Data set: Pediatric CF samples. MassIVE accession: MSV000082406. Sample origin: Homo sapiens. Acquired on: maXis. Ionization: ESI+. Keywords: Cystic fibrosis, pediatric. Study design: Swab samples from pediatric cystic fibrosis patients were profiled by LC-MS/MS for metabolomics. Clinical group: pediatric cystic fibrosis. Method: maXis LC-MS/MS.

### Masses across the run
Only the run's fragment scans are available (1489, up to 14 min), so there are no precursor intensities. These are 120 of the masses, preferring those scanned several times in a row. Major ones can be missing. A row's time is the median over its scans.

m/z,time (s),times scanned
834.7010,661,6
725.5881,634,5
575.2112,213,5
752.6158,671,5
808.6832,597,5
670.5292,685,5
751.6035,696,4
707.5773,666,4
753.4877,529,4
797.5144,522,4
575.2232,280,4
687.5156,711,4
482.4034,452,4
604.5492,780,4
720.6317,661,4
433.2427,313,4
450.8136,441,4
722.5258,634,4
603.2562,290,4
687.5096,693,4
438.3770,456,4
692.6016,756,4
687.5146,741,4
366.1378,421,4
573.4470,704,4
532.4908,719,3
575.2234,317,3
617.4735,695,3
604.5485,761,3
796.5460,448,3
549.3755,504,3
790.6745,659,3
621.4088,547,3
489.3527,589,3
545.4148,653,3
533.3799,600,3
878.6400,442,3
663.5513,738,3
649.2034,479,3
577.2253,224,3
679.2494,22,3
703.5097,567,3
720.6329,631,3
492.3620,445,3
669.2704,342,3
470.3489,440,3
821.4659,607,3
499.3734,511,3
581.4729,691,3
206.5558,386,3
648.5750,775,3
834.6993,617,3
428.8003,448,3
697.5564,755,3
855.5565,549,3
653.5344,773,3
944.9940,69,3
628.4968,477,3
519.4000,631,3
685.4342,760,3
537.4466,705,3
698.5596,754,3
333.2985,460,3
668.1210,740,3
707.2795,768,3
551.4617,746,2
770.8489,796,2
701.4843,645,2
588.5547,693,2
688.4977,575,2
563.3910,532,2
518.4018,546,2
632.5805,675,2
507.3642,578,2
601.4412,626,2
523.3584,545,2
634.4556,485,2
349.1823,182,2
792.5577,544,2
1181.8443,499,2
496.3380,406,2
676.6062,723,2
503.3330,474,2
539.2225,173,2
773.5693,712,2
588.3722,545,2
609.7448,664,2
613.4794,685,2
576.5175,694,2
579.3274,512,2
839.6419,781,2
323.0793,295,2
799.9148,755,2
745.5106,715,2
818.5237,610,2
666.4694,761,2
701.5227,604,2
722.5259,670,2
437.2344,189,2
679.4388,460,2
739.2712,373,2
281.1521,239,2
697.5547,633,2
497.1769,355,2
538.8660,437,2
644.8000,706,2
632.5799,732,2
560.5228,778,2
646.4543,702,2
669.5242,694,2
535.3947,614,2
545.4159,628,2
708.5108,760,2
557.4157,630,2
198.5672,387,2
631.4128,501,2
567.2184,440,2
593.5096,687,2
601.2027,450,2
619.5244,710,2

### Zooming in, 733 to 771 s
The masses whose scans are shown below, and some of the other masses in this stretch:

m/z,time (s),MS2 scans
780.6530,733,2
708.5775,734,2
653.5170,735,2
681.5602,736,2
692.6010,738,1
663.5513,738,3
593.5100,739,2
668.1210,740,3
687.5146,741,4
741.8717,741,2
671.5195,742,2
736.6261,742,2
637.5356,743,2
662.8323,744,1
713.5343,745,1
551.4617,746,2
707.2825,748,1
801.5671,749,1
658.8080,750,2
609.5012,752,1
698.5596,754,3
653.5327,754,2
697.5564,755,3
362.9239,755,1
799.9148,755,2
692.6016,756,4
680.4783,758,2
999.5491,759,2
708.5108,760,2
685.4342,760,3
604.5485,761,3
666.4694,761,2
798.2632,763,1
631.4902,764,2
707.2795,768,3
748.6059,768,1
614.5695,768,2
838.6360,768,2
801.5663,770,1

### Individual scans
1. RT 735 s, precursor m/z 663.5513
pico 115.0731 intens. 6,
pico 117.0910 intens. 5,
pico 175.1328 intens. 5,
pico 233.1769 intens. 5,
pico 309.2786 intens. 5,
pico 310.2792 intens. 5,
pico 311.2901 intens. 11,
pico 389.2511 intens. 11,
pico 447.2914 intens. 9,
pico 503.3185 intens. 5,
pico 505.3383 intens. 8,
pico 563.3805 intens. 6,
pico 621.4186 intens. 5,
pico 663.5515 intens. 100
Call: Tentative composition C41H75O6+. A better scan would help confirm this.

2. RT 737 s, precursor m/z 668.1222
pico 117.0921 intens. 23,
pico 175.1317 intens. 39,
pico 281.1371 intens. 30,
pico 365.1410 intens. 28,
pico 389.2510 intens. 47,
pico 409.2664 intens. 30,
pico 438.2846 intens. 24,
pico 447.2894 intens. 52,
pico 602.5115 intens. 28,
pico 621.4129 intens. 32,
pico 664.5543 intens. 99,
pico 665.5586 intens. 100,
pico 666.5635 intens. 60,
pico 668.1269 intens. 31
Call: No confident match or formula.

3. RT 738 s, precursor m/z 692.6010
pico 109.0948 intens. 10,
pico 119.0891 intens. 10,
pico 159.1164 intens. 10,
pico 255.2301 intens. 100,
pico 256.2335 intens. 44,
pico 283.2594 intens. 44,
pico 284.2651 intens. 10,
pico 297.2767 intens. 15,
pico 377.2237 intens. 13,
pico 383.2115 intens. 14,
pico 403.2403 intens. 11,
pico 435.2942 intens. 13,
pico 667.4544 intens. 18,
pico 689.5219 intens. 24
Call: Low-mass fragments fit 159.1164 C12H15+.

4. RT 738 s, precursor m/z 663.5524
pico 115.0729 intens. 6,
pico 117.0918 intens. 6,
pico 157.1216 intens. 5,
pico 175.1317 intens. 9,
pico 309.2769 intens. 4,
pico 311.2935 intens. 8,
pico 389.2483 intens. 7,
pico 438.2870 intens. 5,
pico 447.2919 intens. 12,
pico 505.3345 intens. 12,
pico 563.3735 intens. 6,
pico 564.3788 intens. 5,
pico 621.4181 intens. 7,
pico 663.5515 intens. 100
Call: Tentative composition C41H75O6+. A better scan would help confirm this.

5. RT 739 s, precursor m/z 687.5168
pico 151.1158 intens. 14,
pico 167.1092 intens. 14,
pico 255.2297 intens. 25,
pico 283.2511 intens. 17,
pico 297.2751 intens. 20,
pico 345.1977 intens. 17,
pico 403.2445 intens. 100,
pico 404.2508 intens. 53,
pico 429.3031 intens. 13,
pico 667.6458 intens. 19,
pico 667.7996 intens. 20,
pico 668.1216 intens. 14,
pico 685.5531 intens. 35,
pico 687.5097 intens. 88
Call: Not annotated.

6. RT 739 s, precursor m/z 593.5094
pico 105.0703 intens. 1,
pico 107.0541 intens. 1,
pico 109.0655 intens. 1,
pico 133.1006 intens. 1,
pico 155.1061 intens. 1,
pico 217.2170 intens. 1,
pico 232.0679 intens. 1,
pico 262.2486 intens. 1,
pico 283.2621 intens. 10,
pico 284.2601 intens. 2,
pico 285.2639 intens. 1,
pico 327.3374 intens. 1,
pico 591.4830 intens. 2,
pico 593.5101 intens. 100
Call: Tentative composition C35H70NaO5+. Another ion of the same compound would help confirm this. Estimated probability 0.55.
Assigned peaks:
m/z 105.0703 C8H9+
m/z 133.1006 C10H13+
m/z 155.1061 C9H15O2+
m/z 283.2621 C18H35O2+
m/z 593.5101 precursor

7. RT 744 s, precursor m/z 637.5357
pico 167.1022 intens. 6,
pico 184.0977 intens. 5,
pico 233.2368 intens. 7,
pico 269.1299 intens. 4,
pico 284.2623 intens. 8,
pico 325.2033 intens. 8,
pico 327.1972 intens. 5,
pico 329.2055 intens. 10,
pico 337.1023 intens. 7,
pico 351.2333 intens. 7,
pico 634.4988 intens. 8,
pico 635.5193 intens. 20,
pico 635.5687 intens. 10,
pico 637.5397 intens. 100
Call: Tentative composition C39H73O6+. A better scan would help confirm this.

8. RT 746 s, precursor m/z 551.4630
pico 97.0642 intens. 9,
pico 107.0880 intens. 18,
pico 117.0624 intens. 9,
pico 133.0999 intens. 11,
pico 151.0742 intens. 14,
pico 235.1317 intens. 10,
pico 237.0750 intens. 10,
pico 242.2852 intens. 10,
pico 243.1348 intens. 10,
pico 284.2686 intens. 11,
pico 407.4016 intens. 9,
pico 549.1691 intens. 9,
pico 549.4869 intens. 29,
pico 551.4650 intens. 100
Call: Tentative composition C32H64NaO5+. Another ion of the same compound would help confirm this.

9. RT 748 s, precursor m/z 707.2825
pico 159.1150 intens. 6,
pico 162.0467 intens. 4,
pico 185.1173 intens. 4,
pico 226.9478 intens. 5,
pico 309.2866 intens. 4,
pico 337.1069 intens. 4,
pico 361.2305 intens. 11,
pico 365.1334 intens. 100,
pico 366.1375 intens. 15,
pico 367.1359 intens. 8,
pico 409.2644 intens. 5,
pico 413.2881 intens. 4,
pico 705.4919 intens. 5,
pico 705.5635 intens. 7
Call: Tentative composition C40H44NaO10+. A better scan would help confirm this. Estimated probability 0.67.
Assigned peaks:
m/z 185.1173 C10H17O3+

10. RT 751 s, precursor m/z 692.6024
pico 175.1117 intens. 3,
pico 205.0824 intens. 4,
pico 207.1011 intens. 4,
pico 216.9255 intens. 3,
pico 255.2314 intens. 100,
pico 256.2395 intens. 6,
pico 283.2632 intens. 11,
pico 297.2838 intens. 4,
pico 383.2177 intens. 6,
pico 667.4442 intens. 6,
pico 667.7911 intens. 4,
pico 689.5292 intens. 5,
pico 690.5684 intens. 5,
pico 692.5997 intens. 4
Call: Ranked ion formulas (unconfirmed): C39H82NO8+, score 0.53. Under C39H82NO8+: assigned product ions: 283.2632 C18H35O2+, 255.2314 C16H31O2+.

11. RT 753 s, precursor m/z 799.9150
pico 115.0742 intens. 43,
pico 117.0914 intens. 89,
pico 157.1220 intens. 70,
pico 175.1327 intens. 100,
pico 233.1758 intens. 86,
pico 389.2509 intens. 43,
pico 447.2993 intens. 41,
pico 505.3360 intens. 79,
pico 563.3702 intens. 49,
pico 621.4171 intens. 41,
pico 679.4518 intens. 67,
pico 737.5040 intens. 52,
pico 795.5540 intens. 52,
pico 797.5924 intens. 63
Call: Low-mass fragments fit 157.1220 C9H17O2+, 117.0914 C6H13O2+.

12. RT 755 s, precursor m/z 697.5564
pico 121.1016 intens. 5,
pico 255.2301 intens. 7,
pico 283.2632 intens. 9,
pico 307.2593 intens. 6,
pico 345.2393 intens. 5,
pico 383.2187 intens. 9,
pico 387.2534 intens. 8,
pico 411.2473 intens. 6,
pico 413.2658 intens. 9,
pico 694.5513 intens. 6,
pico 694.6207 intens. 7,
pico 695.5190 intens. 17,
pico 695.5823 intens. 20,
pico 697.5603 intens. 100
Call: Low-mass fragments fit 121.1016 C9H13+.

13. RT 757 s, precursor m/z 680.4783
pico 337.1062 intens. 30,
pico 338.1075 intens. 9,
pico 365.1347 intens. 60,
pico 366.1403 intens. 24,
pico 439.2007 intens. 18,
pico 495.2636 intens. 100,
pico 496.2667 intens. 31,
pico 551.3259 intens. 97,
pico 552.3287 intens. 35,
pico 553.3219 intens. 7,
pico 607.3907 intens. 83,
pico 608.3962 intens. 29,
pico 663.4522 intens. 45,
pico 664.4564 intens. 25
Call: Likely Tris(2,4-di-tert-butylphenyl)phosphate, CC(C)(C)c1ccc(OP(=O)(Oc2ccc(C(C)(C)C)cc2C(C)(C)C)Oc2ccc(C(C)(C)C)cc2C(C)(C)C)c(C(C)(C)C)c1 (C42H63O4P, [M+NH4]+). Estimated probability 0.72.
Assigned peaks:
m/z 439.2007 C26H32O4P+
m/z 495.2636 C30H40O4P+
m/z 551.3259 C34H48O4P+
m/z 607.3907 C38H56O4P+
m/z 663.4522 C42H64O4P+
m/z 664.4564 C42H65O4P+•
Candidates for C42H63O4P [M+NH4]+, with the chance of each:
Tris(2,4-di-tert-butylphenyl)phosphate, CC(C)(C)c1ccc(OP(=O)(Oc2ccc(C(C)(C)C)cc2C(C)(C)C)Oc2ccc(C(C)(C)C)cc2C(C)(C)C)c(C(C)(C)C)c1 (0.72)
other (0.28)

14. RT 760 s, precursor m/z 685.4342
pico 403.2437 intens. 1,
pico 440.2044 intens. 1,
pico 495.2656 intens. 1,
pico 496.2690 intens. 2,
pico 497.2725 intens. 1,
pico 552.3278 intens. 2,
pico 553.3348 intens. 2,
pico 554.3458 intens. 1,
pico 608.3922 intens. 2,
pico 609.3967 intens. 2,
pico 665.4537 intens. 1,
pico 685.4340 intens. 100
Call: Elutes with scan 13, and the two masses fit one molecule, C42H63O4P, as [M+NH4]+ there and [M+Na]+ here. That would make the ion C42H63NaO4P+.

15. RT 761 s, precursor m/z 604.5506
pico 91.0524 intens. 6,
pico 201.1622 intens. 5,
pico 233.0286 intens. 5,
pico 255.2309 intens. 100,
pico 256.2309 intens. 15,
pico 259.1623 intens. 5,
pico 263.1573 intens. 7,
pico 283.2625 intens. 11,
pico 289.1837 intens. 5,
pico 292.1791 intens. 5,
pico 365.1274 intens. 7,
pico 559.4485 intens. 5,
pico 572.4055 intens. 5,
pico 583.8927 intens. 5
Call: Ranked ion formulas (unconfirmed): C35H74NO6+, score 0.17.

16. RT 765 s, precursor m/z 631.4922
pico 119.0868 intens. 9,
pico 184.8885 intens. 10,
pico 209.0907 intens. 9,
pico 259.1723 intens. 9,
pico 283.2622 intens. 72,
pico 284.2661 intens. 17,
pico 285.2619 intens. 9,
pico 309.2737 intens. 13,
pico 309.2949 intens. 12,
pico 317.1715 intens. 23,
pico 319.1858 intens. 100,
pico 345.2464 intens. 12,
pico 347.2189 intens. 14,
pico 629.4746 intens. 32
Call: Tentative composition C37H68NaO6+. Another ion of the same compound would help confirm this. Estimated probability 0.56.
Assigned peaks:
m/z 283.2622 C18H35O2+
m/z 317.1715 C17H26NaO4+
m/z 319.1858 C17H28NaO4+

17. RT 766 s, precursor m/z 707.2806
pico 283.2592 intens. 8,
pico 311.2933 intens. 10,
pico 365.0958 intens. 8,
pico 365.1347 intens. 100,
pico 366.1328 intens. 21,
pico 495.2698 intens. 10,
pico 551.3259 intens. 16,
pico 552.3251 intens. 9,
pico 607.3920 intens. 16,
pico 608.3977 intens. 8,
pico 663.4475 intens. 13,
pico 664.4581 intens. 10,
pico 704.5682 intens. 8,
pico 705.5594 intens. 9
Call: Tentative composition C40H44NaO10+. Estimated probability 0.77.
Assigned peaks:
m/z 365.1347 C20H22NaO5+

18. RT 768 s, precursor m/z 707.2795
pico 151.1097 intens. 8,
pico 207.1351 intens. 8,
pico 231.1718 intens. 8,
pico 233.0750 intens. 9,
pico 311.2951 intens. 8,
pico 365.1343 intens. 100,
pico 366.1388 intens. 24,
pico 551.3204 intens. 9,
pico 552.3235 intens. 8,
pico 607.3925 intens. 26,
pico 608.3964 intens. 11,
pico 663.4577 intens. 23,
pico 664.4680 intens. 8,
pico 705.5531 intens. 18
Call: Tentative composition C40H44NaO10+.

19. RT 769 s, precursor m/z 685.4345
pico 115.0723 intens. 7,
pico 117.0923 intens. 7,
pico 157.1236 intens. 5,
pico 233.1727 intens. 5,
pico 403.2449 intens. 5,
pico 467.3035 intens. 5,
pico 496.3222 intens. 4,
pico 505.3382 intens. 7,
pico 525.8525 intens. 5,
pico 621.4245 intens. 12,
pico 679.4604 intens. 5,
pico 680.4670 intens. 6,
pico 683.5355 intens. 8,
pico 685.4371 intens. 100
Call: Appears at about the same time as scan 13, and together they fit one molecule, C42H63O4P, as [M+NH4]+ there and [M+Na]+ here. The ion is then C42H63NaO4P+.

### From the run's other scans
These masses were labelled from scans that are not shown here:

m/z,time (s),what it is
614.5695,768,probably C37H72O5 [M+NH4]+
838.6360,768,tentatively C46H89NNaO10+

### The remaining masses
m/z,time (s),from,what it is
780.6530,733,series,"likely an ethoxylated polymer, one of a series with steps of C2H4O"
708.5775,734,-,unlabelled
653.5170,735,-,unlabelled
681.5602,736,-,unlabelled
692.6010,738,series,"likely an ethoxylated polymer, one of a series with steps of C2H4O"
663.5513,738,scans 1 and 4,tentatively C41H75O6+
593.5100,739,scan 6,tentatively C35H70NaO5+
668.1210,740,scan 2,unlabelled
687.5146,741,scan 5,unlabelled
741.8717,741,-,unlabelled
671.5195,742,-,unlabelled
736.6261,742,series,"likely an ethoxylated polymer, one of a series with steps of C2H4O"
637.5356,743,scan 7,tentatively C39H73O6+
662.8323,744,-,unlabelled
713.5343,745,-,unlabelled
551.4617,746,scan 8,tentatively C32H64NaO5+
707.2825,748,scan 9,tentatively C40H44NaO10+
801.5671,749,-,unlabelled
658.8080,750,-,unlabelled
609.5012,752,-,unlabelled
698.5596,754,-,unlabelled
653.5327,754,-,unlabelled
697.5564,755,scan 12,unlabelled
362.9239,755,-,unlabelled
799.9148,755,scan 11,unlabelled
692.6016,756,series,"likely an ethoxylated polymer, one of a series with steps of C2H4O"
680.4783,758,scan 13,"likely Tris(2,4-di-tert-butylphenyl)phosphate, C42H63O4P [M+NH4]+, usually a lab contaminant"
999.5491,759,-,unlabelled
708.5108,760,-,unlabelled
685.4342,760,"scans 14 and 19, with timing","probably [M+Na]+ of the molecule that gives 680.4783 (likely Tris(2,4-di-tert-butylphenyl)phosphate), usually a lab contaminant"
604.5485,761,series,"likely an ethoxylated polymer, one of a series with steps of C2H4O"
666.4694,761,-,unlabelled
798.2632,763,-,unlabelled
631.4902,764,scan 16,tentatively C37H68NaO6+
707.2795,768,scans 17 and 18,tentatively C40H44NaO10+
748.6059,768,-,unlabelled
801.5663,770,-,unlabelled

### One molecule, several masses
- At 758 s, 2 masses probably come from one molecule, likely Tris(2,4-di-tert-butylphenyl)phosphate (C42H63O4P), usually a lab contaminant: 680.4783 [M+NH4]+ and 685.4342 [M+Na]+.